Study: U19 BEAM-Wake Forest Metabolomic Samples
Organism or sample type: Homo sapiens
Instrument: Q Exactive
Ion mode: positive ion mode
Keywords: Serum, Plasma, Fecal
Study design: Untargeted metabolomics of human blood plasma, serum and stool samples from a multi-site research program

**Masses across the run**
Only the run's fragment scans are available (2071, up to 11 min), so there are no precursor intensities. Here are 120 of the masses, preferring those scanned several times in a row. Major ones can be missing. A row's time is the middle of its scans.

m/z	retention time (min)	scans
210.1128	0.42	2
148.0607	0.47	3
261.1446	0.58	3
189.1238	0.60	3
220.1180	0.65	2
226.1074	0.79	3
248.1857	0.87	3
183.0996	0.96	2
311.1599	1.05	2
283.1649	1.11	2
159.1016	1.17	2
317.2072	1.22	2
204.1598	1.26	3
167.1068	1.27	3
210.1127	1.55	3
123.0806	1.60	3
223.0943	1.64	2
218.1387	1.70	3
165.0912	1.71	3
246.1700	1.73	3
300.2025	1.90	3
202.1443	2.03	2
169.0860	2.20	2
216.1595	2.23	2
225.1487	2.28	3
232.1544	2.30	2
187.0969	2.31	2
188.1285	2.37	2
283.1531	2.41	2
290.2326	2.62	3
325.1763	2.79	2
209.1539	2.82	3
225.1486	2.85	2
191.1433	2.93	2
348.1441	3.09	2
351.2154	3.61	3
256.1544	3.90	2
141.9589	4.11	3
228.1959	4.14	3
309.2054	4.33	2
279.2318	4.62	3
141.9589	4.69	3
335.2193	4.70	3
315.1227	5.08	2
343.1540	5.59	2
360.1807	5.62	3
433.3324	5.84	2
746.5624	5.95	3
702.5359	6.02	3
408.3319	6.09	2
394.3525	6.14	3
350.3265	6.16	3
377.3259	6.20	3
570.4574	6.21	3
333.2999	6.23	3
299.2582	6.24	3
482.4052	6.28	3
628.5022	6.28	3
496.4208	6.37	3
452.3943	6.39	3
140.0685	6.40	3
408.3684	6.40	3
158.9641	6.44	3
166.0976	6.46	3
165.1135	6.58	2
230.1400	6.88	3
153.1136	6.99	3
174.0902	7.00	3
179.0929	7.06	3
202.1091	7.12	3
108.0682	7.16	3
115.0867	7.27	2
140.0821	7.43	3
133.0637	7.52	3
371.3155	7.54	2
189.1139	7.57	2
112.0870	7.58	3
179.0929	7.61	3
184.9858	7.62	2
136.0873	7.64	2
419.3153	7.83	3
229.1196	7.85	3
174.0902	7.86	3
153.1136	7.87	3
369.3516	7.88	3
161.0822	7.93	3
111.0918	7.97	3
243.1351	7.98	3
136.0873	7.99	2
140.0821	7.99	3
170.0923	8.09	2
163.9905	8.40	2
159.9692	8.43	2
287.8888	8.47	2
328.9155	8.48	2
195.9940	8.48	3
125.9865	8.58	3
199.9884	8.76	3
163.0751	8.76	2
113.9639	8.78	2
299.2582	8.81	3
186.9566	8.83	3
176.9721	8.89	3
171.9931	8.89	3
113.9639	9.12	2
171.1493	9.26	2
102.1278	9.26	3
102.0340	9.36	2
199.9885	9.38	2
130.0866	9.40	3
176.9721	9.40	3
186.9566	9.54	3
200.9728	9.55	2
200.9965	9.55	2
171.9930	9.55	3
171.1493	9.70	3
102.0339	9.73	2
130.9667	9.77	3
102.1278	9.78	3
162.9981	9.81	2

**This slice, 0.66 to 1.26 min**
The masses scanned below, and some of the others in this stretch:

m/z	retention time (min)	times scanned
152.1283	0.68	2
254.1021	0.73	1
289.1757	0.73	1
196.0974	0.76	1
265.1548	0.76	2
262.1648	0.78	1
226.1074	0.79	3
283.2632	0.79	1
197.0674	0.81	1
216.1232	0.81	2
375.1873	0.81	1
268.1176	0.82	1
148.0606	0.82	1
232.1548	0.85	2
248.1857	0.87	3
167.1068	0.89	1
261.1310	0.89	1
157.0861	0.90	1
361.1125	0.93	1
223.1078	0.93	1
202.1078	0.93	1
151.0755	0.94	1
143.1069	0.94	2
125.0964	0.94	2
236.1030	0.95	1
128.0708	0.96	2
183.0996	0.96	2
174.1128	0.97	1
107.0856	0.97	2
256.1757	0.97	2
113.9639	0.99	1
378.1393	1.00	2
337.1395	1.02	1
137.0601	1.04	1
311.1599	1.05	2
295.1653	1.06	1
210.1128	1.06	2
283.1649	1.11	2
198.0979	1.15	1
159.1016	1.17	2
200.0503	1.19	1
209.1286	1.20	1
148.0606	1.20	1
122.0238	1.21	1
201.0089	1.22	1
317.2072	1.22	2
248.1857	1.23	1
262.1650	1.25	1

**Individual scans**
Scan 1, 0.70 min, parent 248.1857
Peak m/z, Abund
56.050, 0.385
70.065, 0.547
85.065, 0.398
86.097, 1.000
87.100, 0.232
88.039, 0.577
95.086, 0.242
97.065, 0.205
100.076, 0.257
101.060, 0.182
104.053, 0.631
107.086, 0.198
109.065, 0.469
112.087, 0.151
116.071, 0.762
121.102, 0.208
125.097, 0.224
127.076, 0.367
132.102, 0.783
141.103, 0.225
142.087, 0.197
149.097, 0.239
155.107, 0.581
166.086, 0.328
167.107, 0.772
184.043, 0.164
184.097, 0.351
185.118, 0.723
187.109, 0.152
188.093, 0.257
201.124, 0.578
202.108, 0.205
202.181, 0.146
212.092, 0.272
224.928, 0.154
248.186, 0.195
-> Tentative composition C12H26NO4+.
Peaks:
248.186 = C12H26NO4+ (precursor)
202.181 = C11H24NO2+ (CH2O2 lost)
185.118 = C10H17O3+
167.107 = C10H15O2+
155.107 = C9H15O2+
149.097 = C10H13O+
127.076 = C7H11O2+
125.097 = C8H13O+
121.102 = C9H13+
109.065 = C7H9O+
107.086 = C8H11+
101.060 = C5H9O2+
97.065 = C6H9O+
95.086 = C7H11+
85.065 = C5H9O+

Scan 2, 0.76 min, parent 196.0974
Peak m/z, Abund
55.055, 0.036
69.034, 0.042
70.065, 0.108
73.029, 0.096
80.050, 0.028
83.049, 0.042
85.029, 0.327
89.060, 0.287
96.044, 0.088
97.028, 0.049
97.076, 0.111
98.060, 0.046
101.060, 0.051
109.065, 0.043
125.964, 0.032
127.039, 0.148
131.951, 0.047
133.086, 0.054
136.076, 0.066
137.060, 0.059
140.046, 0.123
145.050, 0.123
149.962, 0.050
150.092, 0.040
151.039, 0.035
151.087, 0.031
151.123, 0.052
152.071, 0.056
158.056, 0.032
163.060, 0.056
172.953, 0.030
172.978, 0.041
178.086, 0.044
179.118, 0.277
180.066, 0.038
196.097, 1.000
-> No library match. No confident formula. Losses from the precursor: H2O to 178.086, C2H7N to 151.039, CH2O2 to 150.092, C2H4O2 to 136.076. Small ions: 152.071 C8H10NO2+, 151.087 C8H11N2O+, 150.092 C9H12NO+, 140.046 C5H6N3O2+, 137.060 C8H9O2+, 136.076 C8H10NO+, 127.039 C6H7O3+, 109.065 C7H9O+, 101.060 C5H9O2+, 98.060 C5H8NO+, 97.028 C5H5O2+, 96.044 C5H6NO+, 89.060 C4H9O2+, 85.029 C4H5O2+, 83.049 C5H7O+, 80.050 C5H6N+, 73.029 C3H5O2+, 70.065 C4H8N+, 69.034 C4H5O+, 55.055 C4H7+. Often a marker: 136.076 (tyrosine immonium), 89.060 (polyethylene glycol unit), 70.065 (proline immonium); isomers are possible.

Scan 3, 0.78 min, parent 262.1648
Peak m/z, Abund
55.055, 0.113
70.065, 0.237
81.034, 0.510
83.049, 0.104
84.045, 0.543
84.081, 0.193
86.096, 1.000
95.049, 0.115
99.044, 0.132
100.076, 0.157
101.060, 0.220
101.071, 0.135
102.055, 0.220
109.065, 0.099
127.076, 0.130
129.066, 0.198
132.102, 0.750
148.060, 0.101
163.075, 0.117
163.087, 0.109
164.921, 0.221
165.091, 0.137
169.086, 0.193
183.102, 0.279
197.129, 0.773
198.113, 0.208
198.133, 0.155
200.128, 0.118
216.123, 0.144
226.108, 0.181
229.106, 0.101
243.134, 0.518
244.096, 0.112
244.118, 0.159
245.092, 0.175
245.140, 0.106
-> The ion is C12H24NO5+. This scan alone may not settle the call.
Peaks:
216.123 = C10H18NO4+ (C2H6O lost)
200.128 = C10H18NO3+ (C2H6O2 lost)
198.113 = C10H16NO3+
183.102 = C10H15O3+
169.086 = C9H13O3+
165.091 = C10H13O2+
163.075 = C10H11O2+
127.076 = C7H11O2+
109.065 = C7H9O+
101.060 = C5H9O2+
99.044 = C5H7O2+
95.049 = C6H7O+
83.049 = C5H7O+
81.034 = C5H5O+
55.055 = C4H7+

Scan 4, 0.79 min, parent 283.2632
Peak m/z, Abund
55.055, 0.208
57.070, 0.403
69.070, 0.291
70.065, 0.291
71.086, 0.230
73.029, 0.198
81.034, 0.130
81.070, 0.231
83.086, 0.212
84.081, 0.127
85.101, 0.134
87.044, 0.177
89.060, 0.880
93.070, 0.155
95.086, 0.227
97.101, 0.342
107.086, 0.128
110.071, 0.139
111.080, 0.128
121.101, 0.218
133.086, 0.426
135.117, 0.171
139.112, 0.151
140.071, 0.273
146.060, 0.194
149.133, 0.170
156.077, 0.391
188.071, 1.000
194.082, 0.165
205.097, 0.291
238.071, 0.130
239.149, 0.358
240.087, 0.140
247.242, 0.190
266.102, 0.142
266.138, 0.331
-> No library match. No confident formula. Losses from the precursor: 2 H2O to 247.242. Small ions: 139.112 C9H15O+, 111.080 C7H11O+, 97.101 C7H13+, 95.086 C7H11+, 89.060 C4H9O2+, 87.044 C4H7O2+, 85.101 C6H13+, 83.086 C6H11+, 81.070 C6H9+, 81.034 C5H5O+, 73.029 C3H5O2+, 71.086 C5H11+, 70.065 C4H8N+, 69.070 C5H9+, 57.070 C4H9+, 55.055 C4H7+. Often a marker: 89.060 (polyethylene glycol unit), 70.065 (proline immonium); isomers are possible.

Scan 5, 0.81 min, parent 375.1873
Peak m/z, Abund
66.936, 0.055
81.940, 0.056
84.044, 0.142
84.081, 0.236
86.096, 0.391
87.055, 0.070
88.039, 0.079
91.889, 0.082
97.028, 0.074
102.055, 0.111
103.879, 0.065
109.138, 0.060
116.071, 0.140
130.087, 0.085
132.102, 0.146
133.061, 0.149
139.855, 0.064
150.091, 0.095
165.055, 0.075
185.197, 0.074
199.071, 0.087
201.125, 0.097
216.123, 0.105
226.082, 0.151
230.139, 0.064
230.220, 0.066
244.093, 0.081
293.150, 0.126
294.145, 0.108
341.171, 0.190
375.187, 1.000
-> Ion C15H27N4O7+, likely [M+H]+ of C15H26N4O7; structure open. This scan alone may not settle the call.
Peaks:
375.187 = C15H27N4O7+ (precursor)
294.145 = C14H20N3O4+
244.093 = C9H14N3O5+
230.139 = C11H20NO4+
226.082 = C9H12N3O4+
216.123 = C10H18NO4+
199.071 = C8H11N2O4+
165.055 = C9H9O3+
150.091 = C9H12NO+
133.061 = C4H9N2O3+
132.102 = C6H14NO2+
130.087 = C6H12NO2+
116.071 = C5H10NO2+
102.055 = C4H8NO2+
97.028 = C5H5O2+
88.039 = C3H6NO2+
87.055 = C3H7N2O+
86.096 = C5H12N+
84.081 = C5H10N+
84.044 = C4H6NO+

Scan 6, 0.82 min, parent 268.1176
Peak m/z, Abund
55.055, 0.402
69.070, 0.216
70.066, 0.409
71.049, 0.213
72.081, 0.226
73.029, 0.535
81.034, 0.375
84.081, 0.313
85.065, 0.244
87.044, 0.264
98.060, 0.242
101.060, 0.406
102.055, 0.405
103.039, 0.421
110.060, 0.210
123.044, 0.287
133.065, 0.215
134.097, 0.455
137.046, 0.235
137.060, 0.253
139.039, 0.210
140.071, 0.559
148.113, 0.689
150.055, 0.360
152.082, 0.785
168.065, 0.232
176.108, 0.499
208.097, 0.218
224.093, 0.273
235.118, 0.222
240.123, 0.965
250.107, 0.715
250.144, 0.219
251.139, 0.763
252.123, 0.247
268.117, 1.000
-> Tentative composition C13H18NO5+.
Peaks:
268.117 = C13H18NO5+ (precursor)
250.107 = C13H16NO4+ (H2O lost)
240.123 = C12H18NO4+ (CO lost)
224.093 = C11H14NO4+ (C2H4O lost)
208.097 = C11H14NO3+ (C2H4O2 lost)
176.108 = C11H14NO+ (C2H4O4 lost)
168.065 = C8H10NO3+
150.055 = C8H8NO2+
148.113 = C10H14N+
140.071 = C7H10NO2+
139.039 = C7H7O3+
137.060 = C8H9O2+
137.046 = C7H7NO2+•
134.097 = C9H12N+
133.065 = C9H9O+
123.044 = C7H7O2+
110.060 = C6H8NO+
103.039 = C4H7O3+
102.055 = C4H8NO2+
101.060 = C5H9O2+
98.060 = C5H8NO+
87.044 = C4H7O2+
85.065 = C5H9O+
84.081 = C5H10N+
81.034 = C5H5O+
73.029 = C3H5O2+
72.081 = C4H10N+
71.049 = C4H7O+
70.066 = C4H8N+
69.070 = C5H9+
55.055 = C4H7+

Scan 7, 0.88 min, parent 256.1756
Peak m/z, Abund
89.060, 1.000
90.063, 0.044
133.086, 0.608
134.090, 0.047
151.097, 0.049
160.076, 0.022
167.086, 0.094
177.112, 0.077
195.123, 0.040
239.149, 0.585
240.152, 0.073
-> C10H22O6, seen as [M+NH4]+; assigned to pentaethylene glycol, OCCOCCOCCOCCOCCO. Class: Organooxygen compounds.
Peaks:
239.149 = C10H23O6+ (NH3 lost)
195.123 = C8H19O5+ (*OCCOCCOCCOCCO)
177.112 = C8H17O4+ (*CCOCCOCCOCCO)
151.097 = C6H15O4+ (*OCCOCCOCCO)
133.086 = C6H13O3+ (*CCOCCOCCO)
89.060 = C4H9O2+ (*CCOCCO)
Possible structures for C10H22O6 [M+NH4]+ (probability):
pentaethylene glycol, OCCOCCOCCOCCOCCO 0.91
not listed 0.09

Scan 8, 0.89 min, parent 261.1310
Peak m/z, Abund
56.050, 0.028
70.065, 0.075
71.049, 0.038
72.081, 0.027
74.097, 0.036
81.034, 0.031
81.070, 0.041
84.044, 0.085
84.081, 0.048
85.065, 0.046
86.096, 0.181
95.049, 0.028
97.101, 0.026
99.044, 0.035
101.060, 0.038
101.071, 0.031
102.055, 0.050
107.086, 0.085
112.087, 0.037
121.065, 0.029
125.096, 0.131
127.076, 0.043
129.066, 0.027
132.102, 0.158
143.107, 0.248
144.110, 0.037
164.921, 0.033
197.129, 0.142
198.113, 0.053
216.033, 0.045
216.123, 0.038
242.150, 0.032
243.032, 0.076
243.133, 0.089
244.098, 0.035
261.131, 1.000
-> Comes out with scan 7, and the two masses fit one molecule, C10H22O6, as [M+NH4]+ there and [M+Na]+ here. From this scan alone: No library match. No confident formula. Small ions: 132.102 C6H14NO2+, 129.066 C5H9N2O2+, 125.096 C8H13O+, 121.065 C8H9O+, 112.087 C5H10N3+, 107.086 C8H11+, 102.055 C4H8NO2+, 101.071 C4H9N2O+, 97.101 C7H13+, 95.049 C6H7O+, 86.096 C5H12N+, 85.065 C5H9O+, 84.081 C5H10N+, 84.044 C4H6NO+, 81.070 C6H9+, 81.034 C5H5O+, 74.097 C4H12N+, 72.081 C4H10N+, 71.049 C4H7O+, 70.065 C4H8N+, 56.050 C3H6N+. Often a marker: 86.096 (leucine or isoleucine immonium), 84.081 (lysine or pipecolate immonium), 84.044 (glutamate or glutamine fragment); isomers are possible.

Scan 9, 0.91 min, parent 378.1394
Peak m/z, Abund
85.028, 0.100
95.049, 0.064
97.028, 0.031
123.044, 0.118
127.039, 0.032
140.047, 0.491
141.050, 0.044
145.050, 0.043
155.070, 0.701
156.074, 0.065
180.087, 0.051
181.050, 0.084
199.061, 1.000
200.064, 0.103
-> Glucosyringic acid, COc1cc(C(=O)O)cc(OC)c1OC1OC(CO)C(O)C(O)C1O or a close isomer (C15H20O10, [M+NH4]+). Class: Tannins.
Peaks:
199.061 = C9H11O5+
181.050 = C9H9O4+
180.087 = C6H14NO5+
155.070 = C8H11O3+
145.050 = C6H9O4+
140.047 = C7H8O3+•
123.044 = C7H7O2+
95.049 = C6H7O+
85.028 = C4H5O2+
Possible structures for C15H20O10 [M+NH4]+ (probability):
Glucosyringic acid, COc1cc(C(=O)O)cc(OC)c1OC1OC(CO)C(O)C(O)C1O 0.40
Benzoic acid + 1O, 2MeO, O-Hex, COc1cc(C(=O)OC2OC(CO)C(O)C(O)C2O)cc(OC)c1O 0.12
not listed 0.48

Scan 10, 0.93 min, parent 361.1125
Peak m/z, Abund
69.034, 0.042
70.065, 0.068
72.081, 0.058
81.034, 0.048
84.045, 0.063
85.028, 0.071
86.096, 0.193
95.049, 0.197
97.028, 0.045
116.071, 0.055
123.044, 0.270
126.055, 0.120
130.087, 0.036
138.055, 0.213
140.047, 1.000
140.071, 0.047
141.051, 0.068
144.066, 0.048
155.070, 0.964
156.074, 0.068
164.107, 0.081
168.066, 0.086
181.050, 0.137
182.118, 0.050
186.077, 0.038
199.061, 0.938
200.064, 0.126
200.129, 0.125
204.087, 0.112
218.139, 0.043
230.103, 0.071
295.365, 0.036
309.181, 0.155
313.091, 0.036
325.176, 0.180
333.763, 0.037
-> Elutes with scan 9, and the two masses fit one molecule, C15H20O10, as [M+NH4]+ there and [M+H]+ here. From this scan alone: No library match. No confident formula. Losses from the precursor: C6H10O5 to 199.061, C6H12O6 to 181.050. Small ions: 168.066 C8H10NO3+, 164.107 C10H14NO+, 155.070 C8H11O3+, 138.055 C7H8NO2+, 126.055 C6H8NO2+, 123.044 C7H7O2+, 116.071 C5H10NO2+, 95.049 C6H7O+, 86.096 C5H12N+, 85.028 C4H5O2+, 84.045 C4H6NO+, 72.081 C4H10N+, 70.065 C4H8N+. Often a marker: 86.096 (leucine or isoleucine immonium); isomers are possible.

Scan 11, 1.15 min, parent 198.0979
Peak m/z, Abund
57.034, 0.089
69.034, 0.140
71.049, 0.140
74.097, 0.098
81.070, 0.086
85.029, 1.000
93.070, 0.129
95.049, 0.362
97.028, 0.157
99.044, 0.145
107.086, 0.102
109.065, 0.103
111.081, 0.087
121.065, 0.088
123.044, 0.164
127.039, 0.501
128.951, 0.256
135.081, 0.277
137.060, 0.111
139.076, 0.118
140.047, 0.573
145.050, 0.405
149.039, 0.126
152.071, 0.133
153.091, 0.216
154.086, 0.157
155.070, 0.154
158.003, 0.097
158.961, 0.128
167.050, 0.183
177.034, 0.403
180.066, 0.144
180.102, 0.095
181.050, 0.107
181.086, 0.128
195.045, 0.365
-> Tentative composition C6H16NO6+. This scan alone may not settle the call. Much of the strong signal is not assigned to this ion.

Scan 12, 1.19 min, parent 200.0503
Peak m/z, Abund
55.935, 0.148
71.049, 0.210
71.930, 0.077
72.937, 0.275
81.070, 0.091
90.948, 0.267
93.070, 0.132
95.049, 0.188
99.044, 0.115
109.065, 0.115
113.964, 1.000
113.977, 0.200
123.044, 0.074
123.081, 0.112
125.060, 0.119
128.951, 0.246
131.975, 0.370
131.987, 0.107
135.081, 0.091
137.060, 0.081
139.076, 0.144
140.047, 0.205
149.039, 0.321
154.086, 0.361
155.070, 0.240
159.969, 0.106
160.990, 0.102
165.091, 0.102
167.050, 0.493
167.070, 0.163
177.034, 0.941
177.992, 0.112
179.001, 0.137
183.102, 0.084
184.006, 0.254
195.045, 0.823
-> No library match. No confident formula. Losses from the precursor: C5H8 to 131.987. Small ions: 167.070 C9H11O3+, 155.070 C8H11O3+, 139.076 C8H11O2+, 137.060 C8H9O2+, 135.081 C9H11O+, 125.060 C7H9O2+, 123.081 C8H11O+, 123.044 C7H7O2+, 109.065 C7H9O+, 99.044 C5H7O2+, 95.049 C6H7O+, 81.070 C6H9+, 71.049 C4H7O+.

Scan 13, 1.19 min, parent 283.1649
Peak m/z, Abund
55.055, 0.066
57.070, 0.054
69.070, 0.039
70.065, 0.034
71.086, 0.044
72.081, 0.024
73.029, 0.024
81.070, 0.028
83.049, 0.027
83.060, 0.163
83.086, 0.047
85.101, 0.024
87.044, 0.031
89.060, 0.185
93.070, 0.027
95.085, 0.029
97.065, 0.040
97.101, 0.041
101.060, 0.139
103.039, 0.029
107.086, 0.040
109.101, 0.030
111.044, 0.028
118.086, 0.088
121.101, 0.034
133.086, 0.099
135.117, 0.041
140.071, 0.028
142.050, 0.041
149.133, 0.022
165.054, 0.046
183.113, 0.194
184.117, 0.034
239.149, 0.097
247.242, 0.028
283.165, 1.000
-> Tentative composition C14H23N2O4+. Another ion of the same compound would help confirm this.
Peaks:
283.165 = C14H23N2O4+ (precursor)
183.113 = C9H15N2O2+
165.054 = C9H9O3+
149.133 = C11H17+
142.050 = C6H8NO3+
140.071 = C7H10NO2+
135.117 = C10H15+
121.101 = C9H13+
118.086 = C5H12NO2+
111.044 = C6H7O2+
109.101 = C8H13+
107.086 = C8H11+
103.039 = C4H7O3+
101.060 = C5H9O2+
97.101 = C7H13+
97.065 = C6H9O+
95.085 = C7H11+
93.070 = C7H9+
87.044 = C4H7O2+
85.101 = C6H13+
83.086 = C6H11+
83.060 = C4H7N2+
83.049 = C5H7O+
81.070 = C6H9+
73.029 = C3H5O2+
72.081 = C4H10N+
71.086 = C5H11+
70.065 = C4H8N+
69.070 = C5H9+
57.070 = C4H9+
55.055 = C4H7+

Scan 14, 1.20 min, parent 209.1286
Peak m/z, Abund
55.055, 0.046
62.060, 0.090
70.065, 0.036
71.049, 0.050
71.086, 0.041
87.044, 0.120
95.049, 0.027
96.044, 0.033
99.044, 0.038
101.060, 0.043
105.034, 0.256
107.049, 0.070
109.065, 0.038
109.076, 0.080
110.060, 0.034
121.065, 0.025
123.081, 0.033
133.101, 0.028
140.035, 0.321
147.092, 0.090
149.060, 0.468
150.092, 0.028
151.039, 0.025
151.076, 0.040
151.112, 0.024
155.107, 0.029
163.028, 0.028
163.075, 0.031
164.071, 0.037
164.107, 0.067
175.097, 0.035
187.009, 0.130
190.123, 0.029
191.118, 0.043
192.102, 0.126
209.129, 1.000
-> Tentative composition C11H17N2O2+.
Peaks:
209.129 = C11H17N2O2+ (precursor)
192.102 = C11H14NO2+ (NH3 lost)
191.118 = C11H15N2O+ (H2O lost)
164.107 = C10H14NO+ (CH3NO lost)
164.071 = C9H10NO2+ (C2H7N lost)
163.075 = C10H11O2+ (CH6N2 lost)
155.107 = C9H15O2+ (C2H2N2 lost)
151.112 = C10H15O+ (CH2N2O lost)
151.076 = C9H11O2+ (C2H6N2 lost)
150.092 = C9H12NO+ (C2H5NO lost)
149.060 = C9H9O2+ (C2H8N2 lost)
147.092 = C9H11N2+ (C2H6O2 lost)
133.101 = C10H13+ (CH4N2O2 lost)
123.081 = C8H11O+ (C3H6N2O lost)
121.065 = C8H9O+ (C3H8N2O lost)
110.060 = C6H8NO+ (C5H9NO lost)
109.076 = C6H9N2+
109.065 = C7H9O+
107.049 = C7H7O+
105.034 = C7H5O+
101.060 = C5H9O2+
99.044 = C5H7O2+
96.044 = C5H6NO+
95.049 = C6H7O+
87.044 = C4H7O2+
71.086 = C5H11+
71.049 = C4H7O+
70.065 = C4H8N+
62.060 = C2H8NO+
55.055 = C4H7+

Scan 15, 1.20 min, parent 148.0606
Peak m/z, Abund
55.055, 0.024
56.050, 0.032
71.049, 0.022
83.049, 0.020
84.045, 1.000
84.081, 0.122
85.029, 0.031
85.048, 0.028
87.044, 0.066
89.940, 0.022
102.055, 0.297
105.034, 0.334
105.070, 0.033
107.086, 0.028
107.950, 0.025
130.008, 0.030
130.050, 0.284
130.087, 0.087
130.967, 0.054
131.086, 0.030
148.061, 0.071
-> [M+H]+ of C5H9NO4, probably glutamic acid, NC(CCC(=O)O)C(=O)O. Class: Carboxylic acids and derivatives.
Peaks:
148.061 = C5H10NO4+ (precursor)
130.050 = C5H8NO3+ (H2O lost)
102.055 = C4H8NO2+ (CH2O2 lost)
87.044 = C4H7O2+ (CH3NO2 lost)
84.045 = C4H6NO+ (CH2O2 + H2O lost)
Possible structures for C5H9NO4 [M+H]+ (probability):
glutamic acid, NC(CCC(=O)O)C(=O)O 0.89
not listed 0.11

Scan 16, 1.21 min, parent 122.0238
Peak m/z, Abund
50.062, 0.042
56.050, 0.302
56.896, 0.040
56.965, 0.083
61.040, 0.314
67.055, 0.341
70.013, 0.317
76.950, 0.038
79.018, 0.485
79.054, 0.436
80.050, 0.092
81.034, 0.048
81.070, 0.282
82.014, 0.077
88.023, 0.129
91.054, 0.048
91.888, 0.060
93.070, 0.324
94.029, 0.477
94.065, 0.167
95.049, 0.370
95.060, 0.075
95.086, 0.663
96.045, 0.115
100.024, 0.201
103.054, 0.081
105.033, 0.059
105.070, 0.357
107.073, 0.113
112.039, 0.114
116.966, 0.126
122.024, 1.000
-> Tentative composition C6H4NO2+.

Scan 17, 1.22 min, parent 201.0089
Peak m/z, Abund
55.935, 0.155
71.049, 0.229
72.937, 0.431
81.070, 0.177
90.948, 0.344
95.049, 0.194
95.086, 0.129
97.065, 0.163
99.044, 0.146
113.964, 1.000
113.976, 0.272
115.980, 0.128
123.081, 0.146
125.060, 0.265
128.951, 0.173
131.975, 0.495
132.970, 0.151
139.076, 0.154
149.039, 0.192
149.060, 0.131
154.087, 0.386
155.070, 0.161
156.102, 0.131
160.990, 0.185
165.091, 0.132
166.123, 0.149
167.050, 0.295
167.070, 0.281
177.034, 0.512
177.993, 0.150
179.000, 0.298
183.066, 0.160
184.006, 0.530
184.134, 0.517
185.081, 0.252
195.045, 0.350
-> Likely iron adduct ion: FeC7H10N2Na+.

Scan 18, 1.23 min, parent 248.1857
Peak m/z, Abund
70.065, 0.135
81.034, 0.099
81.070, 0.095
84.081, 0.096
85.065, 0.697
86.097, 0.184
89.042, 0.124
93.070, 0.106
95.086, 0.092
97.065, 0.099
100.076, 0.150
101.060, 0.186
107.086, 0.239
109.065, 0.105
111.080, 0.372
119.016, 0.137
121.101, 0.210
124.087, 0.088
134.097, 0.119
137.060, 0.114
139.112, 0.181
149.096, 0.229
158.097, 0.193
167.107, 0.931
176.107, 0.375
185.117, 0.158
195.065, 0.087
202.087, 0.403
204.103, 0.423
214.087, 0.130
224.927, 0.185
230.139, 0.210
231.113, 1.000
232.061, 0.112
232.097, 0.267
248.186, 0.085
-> Ion C12H26NO4+, likely [M+NH4]+ of C12H22O4; structure open.
Peaks:
248.186 = C12H26NO4+ (precursor)
185.117 = C10H17O3+
167.107 = C10H15O2+
149.096 = C10H13O+
139.112 = C9H15O+
121.101 = C9H13+
111.080 = C7H11O+
109.065 = C7H9O+
107.086 = C8H11+
101.060 = C5H9O2+
97.065 = C6H9O+
95.086 = C7H11+
93.070 = C7H9+
85.065 = C5H9O+
81.070 = C6H9+
81.034 = C5H5O+

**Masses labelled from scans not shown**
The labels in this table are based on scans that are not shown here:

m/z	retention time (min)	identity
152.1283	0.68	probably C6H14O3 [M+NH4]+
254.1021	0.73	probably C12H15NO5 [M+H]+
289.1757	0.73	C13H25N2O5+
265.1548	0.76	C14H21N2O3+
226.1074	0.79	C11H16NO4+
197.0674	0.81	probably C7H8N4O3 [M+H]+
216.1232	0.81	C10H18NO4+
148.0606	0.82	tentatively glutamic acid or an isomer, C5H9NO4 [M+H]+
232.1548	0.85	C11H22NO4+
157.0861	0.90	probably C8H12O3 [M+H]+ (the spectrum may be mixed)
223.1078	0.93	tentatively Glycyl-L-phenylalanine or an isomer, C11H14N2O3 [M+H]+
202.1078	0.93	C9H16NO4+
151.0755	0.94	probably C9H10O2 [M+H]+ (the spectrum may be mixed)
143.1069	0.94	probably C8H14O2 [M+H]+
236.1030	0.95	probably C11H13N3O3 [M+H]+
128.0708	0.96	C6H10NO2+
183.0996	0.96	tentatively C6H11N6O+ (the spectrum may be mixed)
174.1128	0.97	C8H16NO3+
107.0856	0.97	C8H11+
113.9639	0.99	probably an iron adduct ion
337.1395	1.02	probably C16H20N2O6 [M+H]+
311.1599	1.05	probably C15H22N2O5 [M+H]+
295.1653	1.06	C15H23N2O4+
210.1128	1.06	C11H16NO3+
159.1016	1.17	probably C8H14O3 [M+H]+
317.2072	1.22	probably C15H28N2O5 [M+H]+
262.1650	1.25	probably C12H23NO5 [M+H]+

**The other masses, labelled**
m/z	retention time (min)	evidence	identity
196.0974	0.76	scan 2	not assigned
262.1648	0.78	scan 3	probably C12H24NO5+
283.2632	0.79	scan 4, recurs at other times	not assigned (perhaps background, or a peak's tail)
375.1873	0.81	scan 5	probably C15H26N4O7 [M+H]+
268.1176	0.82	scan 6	tentatively C13H18NO5+
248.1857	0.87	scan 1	tentatively C12H26NO4+
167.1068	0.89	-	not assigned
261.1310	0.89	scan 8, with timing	probably [M+Na]+ of the molecule that gives 256.1757 (pentaethylene glycol), usually a lab contaminant
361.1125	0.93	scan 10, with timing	probably [M+H]+ of the molecule that gives 378.1393 (Glucosyringic acid or an isomer)
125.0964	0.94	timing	probably [M+H-H2O]+ of the molecule that gives 143.1069 (C8H14O2)
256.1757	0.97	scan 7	pentaethylene glycol, C10H22O6 [M+NH4]+, usually a lab contaminant
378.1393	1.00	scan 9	Glucosyringic acid or an isomer, C15H20O10 [M+NH4]+
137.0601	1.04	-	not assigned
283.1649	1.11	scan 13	tentatively C14H23N2O4+
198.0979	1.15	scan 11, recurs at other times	tentatively C6H16NO6+ (the spectrum may be mixed) (perhaps background, or a peak's tail)
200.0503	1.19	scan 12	not assigned
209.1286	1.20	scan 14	tentatively C11H17N2O2+
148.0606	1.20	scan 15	likely glutamic acid, C5H9NO4 [M+H]+
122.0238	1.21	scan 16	tentatively C6H4NO2+
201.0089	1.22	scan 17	probably an iron adduct ion
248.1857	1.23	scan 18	probably C12H22O4 [M+NH4]+

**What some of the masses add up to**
- At 0.94 min, 2 masses probably come from one molecule, C8H14O2: 143.1069 [M+H]+ and 125.0964 [M+H-H2O]+.
- At 0.97 min, 2 masses probably come from one molecule, pentaethylene glycol (C10H22O6), usually a lab contaminant: 256.1757 [M+NH4]+ and 261.1310 [M+Na]+.
- At 1.00 min, 2 masses probably come from one molecule, Glucosyringic acid or an isomer (C15H20O10): 378.1393 [M+NH4]+ and 361.1125 [M+H]+.